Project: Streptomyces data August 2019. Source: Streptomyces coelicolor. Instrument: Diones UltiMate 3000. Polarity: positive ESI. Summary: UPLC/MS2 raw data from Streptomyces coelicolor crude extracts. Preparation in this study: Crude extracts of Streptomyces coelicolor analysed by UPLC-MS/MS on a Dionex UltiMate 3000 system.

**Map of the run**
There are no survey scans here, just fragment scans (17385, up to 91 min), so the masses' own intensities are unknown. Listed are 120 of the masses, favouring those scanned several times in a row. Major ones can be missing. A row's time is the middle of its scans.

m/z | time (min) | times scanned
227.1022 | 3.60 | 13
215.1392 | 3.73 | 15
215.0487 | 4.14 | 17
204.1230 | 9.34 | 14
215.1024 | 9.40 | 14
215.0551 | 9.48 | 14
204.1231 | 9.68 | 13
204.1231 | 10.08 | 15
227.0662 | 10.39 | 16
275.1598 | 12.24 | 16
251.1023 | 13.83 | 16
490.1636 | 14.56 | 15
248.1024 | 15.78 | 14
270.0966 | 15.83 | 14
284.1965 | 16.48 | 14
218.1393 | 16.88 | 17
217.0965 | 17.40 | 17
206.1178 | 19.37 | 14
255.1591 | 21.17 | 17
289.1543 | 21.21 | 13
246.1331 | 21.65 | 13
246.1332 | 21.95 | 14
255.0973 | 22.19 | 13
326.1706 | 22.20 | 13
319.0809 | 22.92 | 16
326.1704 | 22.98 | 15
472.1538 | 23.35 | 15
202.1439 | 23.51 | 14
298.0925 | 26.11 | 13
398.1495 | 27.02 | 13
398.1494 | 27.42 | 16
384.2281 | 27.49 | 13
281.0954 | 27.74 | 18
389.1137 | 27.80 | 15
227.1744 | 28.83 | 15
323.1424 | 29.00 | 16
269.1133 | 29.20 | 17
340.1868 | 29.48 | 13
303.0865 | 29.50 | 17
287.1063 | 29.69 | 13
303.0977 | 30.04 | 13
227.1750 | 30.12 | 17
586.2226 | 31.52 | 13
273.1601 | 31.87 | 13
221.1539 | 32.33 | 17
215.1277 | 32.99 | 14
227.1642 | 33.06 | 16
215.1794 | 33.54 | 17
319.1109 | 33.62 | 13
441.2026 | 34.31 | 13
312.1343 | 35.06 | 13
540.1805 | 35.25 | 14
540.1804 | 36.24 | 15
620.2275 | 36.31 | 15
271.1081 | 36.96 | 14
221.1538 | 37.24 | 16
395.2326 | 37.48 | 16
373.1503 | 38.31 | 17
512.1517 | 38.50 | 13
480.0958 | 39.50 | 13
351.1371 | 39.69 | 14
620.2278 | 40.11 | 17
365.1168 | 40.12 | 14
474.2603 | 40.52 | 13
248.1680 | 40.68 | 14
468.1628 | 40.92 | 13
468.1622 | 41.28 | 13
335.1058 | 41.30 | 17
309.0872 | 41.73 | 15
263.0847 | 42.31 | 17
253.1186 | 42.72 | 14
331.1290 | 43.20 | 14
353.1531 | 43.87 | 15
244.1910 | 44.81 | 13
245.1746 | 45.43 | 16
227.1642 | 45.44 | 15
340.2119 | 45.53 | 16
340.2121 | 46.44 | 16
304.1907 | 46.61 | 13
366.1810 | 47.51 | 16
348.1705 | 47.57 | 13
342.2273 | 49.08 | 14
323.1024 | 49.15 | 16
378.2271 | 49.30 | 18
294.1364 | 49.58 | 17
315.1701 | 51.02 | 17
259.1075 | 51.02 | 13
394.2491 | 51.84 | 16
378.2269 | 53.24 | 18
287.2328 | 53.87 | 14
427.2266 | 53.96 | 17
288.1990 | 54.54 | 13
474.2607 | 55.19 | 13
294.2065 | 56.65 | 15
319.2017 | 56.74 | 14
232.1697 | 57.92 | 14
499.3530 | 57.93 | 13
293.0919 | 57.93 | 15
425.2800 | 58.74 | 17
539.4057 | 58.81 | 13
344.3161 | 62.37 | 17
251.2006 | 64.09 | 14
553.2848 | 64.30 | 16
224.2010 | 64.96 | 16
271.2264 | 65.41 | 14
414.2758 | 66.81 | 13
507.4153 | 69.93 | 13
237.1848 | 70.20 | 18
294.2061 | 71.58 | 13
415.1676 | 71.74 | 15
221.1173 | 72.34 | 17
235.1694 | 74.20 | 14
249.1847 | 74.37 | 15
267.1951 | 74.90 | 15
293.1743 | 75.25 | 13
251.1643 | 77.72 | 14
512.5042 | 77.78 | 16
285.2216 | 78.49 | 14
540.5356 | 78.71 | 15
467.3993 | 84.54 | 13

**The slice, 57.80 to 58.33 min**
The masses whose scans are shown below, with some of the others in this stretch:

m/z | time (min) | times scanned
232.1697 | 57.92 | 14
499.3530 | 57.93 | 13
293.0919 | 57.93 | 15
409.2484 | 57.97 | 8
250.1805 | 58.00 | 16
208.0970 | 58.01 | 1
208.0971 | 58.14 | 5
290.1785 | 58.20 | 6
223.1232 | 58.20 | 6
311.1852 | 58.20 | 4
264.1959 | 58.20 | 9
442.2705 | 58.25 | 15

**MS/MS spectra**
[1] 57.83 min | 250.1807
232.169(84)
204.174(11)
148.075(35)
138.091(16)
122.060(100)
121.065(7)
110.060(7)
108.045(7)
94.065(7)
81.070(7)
Assigned product ions: 232.169 C15H22NO+, 148.075 C9H10NO+, 138.091 C8H12NO+, 122.060 C7H8NO+. The ion is C15H24NO2+. Confidence 1.00.

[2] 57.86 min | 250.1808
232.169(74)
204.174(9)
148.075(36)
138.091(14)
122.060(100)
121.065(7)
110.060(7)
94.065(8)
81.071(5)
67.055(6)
Fragments: 232.169 C15H22NO+, 148.075 C9H10NO+, 122.060 C7H8NO+. The ion is C15H24NO2+. Confidence 1.00.

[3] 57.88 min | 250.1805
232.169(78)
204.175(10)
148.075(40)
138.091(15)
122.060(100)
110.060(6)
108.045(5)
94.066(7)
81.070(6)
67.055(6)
Assigned product ions: 232.169 C15H22NO+, 204.175 C14H22N+, 148.075 C9H10NO+, 138.091 C8H12NO+, 122.060 C7H8NO+, 94.066 C6H8N+. The ion is C15H24NO2+. Confidence 1.00.

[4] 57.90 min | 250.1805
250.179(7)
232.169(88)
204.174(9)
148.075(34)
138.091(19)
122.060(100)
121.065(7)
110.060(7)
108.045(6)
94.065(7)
Assigned ions: 232.169 C15H22NO+, 122.060 C7H8NO+. The ion is C15H24NO2+. Confidence 1.00.

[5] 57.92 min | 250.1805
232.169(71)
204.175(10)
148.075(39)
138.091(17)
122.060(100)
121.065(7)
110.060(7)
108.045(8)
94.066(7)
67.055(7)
Fragments: 232.169 C15H22NO+, 122.060 C7H8NO+. The ion is C15H24NO2+. Confidence 1.00.

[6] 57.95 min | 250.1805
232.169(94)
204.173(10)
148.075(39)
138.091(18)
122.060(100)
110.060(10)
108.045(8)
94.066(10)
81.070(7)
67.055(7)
Assigned ions: 232.169 C15H22NO+, 204.173 C14H22N+, 148.075 C9H10NO+, 138.091 C8H12NO+, 122.060 C7H8NO+, 110.060 C6H8NO+. The ion is C15H24NO2+. Confidence 1.00.

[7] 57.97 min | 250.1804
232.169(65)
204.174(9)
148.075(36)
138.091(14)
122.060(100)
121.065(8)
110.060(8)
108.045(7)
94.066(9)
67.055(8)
Assigned product ions: 232.169 C15H22NO+, 204.174 C14H22N+, 148.075 C9H10NO+, 138.091 C8H12NO+, 122.060 C7H8NO+, 94.066 C6H8N+. The ion is C15H24NO2+. Confidence 1.00.

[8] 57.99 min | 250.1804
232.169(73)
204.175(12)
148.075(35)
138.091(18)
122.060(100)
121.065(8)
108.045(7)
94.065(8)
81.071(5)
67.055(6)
Fragments: 232.169 C15H22NO+, 122.060 C7H8NO+. The ion is C15H24NO2+. Confidence 1.00.

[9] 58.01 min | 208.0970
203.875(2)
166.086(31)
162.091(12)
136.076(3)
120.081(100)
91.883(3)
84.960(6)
Neutral losses: C2H2O to 166.086, CH2O2 to 162.091. Fragment formulas: 166.086 C9H12NO2+, 162.091 C10H12NO+, 120.081 C8H10N+. Tentatively N-acetylphenylalanine, CC(=O)NC(Cc1ccccc1)C(=O)O (C11H13NO3, [M+H]+). Confidence 0.61. Likely class: Carboxylic acids and derivatives.
Chance of each structure for C11H13NO3 [M+H]+:
  0.61 N-acetylphenylalanine, CC(=O)NC(Cc1ccccc1)C(=O)O
  0.39 not listed

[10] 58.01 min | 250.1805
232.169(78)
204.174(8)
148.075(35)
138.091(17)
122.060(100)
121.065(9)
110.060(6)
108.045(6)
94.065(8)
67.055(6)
Fragment formulas: 232.169 C15H22NO+, 204.174 C14H22N+, 148.075 C9H10NO+, 138.091 C8H12NO+, 122.060 C7H8NO+, 121.065 C8H9O+. The ion is C15H24NO2+. Confidence 1.00.

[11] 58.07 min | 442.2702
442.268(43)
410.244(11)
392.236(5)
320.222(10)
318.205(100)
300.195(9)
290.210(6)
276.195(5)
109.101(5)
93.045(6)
Neutral losses: CH4O to 410.244. Small ions: 109.101 C8H13+. Tentative formulas, best first: C23H41NO5P+ 0.38; C25H36N3O4+ 0.19.

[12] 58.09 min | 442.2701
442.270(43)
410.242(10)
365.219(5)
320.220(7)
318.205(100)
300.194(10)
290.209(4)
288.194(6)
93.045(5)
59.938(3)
Neutral losses: CH4O to 410.242. Tentative formulas, best first: C25H36N3O4+ 0.26.

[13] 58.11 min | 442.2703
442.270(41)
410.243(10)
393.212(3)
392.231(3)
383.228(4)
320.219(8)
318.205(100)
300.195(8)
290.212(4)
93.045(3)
Neutral losses: CH4O to 410.243. Best ion formula, uncertain: C25H36N3O4+. The call may need more than this one scan. Confidence 0.58.

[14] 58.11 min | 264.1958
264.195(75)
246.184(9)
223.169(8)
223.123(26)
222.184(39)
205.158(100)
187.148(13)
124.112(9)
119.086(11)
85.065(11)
Fragments: 222.184 C14H24NO+, 205.158 C14H21O+, 187.148 C14H19+. The ion is C16H26NO2+. Confidence 0.97.

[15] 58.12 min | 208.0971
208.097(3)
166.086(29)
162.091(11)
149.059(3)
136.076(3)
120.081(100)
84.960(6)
Level 2: N-acetylphenylalanine | C11H13NO3 | [M+H]+ | CC(=O)NC(Cc1ccccc1)C(=O)O. Compound class: Organic acids and derivatives > Carboxylic acids and derivatives.

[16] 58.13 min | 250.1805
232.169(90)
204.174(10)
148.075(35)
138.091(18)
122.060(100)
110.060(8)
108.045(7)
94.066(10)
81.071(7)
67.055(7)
The ion is C15H24NO2+. Confidence 1.00.

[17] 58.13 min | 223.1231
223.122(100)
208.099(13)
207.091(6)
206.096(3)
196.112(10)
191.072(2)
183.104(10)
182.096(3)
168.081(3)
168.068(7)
Peaks explained: 207.091 C14H11N2+, 196.112 C14H14N+. The ion is C15H15N2+. Confidence 0.99.

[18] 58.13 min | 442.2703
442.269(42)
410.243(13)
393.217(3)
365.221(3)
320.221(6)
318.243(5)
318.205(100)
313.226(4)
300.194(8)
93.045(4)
Neutral losses: CH4O to 410.243. Best ion formula, uncertain: C25H36N3O4+. The call may need more than this one scan. Confidence 0.61.

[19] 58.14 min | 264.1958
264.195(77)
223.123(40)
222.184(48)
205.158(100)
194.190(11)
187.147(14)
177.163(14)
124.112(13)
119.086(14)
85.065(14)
Assigned product ions: 222.184 C14H24NO+, 205.158 C14H21O+, 187.147 C14H19+, 177.163 C13H21+, 119.086 C9H11+, 85.065 C5H9O+. The ion is C16H26NO2+. Confidence 0.97.

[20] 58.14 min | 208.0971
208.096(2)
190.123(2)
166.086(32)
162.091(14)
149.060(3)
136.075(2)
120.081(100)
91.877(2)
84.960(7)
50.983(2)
Neutral losses: C2H2O (ketene) to 166.086. Marker ions: 120.081 phenylalanine immonium. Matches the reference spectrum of N-acetylphenylalanine. Formula C11H13NO3, ion [M+H]+, structure CC(=O)NC(Cc1ccccc1)C(=O)O. Belongs to Organic acids and derivatives / Carboxylic acids and derivatives.

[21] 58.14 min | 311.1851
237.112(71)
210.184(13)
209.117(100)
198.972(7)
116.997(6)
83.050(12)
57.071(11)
Ion C17H27O5+, likely [M+H]+ of C17H26O5; structure open. Confidence 0.79.

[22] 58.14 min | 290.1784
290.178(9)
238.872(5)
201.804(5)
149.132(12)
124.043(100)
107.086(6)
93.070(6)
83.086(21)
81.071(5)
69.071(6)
Fragments: 149.132 C11H17+, 124.043 C3H10NO2S+, 107.086 C8H11+, 93.070 C7H9+, 83.086 C6H11+, 69.071 C5H9+. The ion is C14H28NO3S+. Confidence 0.99.

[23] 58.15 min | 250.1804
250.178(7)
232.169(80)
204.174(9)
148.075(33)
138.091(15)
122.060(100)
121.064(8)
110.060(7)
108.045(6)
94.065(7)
Assigned ions: 232.169 C15H22NO+, 204.174 C14H22N+, 148.075 C9H10NO+, 138.091 C8H12NO+, 122.060 C7H8NO+, 121.064 C8H9O+. Ion C15H24NO2+, likely [M+H]+ of C15H23NO2; structure open. Confidence 0.94.

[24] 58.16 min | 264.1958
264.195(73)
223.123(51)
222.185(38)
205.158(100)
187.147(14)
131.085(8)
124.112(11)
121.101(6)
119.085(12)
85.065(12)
Peaks explained: 222.185 C14H24NO+, 205.158 C14H21O+, 187.147 C14H19+, 85.065 C5H9O+. The ion is C16H26NO2+. Confidence 0.97.

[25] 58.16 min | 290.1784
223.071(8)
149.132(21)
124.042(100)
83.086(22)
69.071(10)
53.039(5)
Fragments: 149.132 C11H17+, 124.042 C3H10NO2S+, 83.086 C6H11+. The ion is C14H28NO3S+. Confidence 0.99.

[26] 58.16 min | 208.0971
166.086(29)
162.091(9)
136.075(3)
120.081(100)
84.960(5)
The ion is C11H14NO3+. Confidence 1.00. Likely class: Carboxylic acids and derivatives.

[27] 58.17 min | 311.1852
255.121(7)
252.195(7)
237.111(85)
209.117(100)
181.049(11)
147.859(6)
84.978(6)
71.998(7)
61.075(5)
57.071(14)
Fragments: 237.111 C13H17O4+, 209.117 C12H17O3+, 57.071 C4H9+. Ion C17H27O5+, likely [M+H]+ of C17H26O5; structure open. Confidence 0.81.

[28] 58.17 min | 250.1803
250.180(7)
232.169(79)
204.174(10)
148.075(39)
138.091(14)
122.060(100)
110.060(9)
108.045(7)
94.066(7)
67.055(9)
Fragments: 232.169 C15H22NO+, 204.174 C14H22N+, 148.075 C9H10NO+, 138.091 C8H12NO+, 122.060 C7H8NO+, 110.060 C6H8NO+. Ion C15H24NO2+, likely [M+H]+ of C15H23NO2; structure open. Confidence 0.94.

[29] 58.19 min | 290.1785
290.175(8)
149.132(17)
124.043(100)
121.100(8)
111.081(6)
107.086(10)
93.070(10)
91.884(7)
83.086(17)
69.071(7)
Assigned ions: 149.132 C11H17+, 124.043 C3H10NO2S+, 83.086 C6H11+. The ion is C14H28NO3S+. Confidence 0.99.

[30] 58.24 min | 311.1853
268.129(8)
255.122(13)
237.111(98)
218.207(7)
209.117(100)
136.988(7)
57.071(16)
Neutral losses: C4H8 to 255.122. Ion C17H27O5+, likely [M+H]+ of C17H26O5; structure open. Confidence 0.81.

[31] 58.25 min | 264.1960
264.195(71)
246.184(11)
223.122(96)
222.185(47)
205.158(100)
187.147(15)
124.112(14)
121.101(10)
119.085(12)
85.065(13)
Neutral losses: H2O to 246.184, C2H2O to 222.185. Best ion formula, uncertain: C16H26NO2+. Confidence 0.61.

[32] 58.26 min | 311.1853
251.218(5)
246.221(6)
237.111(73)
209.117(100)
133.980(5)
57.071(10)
Ion C17H27O5+, likely [M+H]+ of C17H26O5; structure open. This scan alone may not settle the call. Confidence 0.78.

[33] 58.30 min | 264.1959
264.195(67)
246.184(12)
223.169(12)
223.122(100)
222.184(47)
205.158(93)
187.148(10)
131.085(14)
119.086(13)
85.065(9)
Neutral losses: H2O to 246.184, C2H2O to 222.184. Peaks explained: 222.184 C14H24NO+, 205.158 C14H21O+. The ion is C16H26NO2+. Confidence 0.97.

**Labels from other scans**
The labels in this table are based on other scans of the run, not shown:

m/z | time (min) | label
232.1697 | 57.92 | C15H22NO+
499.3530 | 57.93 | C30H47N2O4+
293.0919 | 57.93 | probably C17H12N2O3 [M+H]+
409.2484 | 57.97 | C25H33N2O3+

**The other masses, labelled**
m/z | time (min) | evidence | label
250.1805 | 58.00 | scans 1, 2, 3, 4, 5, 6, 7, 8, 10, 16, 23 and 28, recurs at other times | probably C15H23NO2 [M+H]+ (perhaps background, or a peak's tail)
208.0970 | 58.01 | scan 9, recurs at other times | tentatively N-acetylphenylalanine, C11H13NO3 [M+H]+ (perhaps background, or a peak's tail)
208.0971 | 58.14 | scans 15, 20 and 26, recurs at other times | putatively N-acetylphenylalanine, C11H13NO3 [M+H]+ (perhaps background, or a peak's tail)
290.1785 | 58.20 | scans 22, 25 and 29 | C14H28NO3S+
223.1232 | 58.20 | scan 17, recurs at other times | C15H15N2+ (perhaps background, or a peak's tail)
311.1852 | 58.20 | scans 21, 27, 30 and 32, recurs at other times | probably C17H26O5 [M+H]+ (perhaps background, or a peak's tail)
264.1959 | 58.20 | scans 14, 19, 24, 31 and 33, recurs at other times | C16H26NO2+ (perhaps background, or a peak's tail)
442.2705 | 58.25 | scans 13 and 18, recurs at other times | tentatively C25H36N3O4+ (perhaps background, or a peak's tail)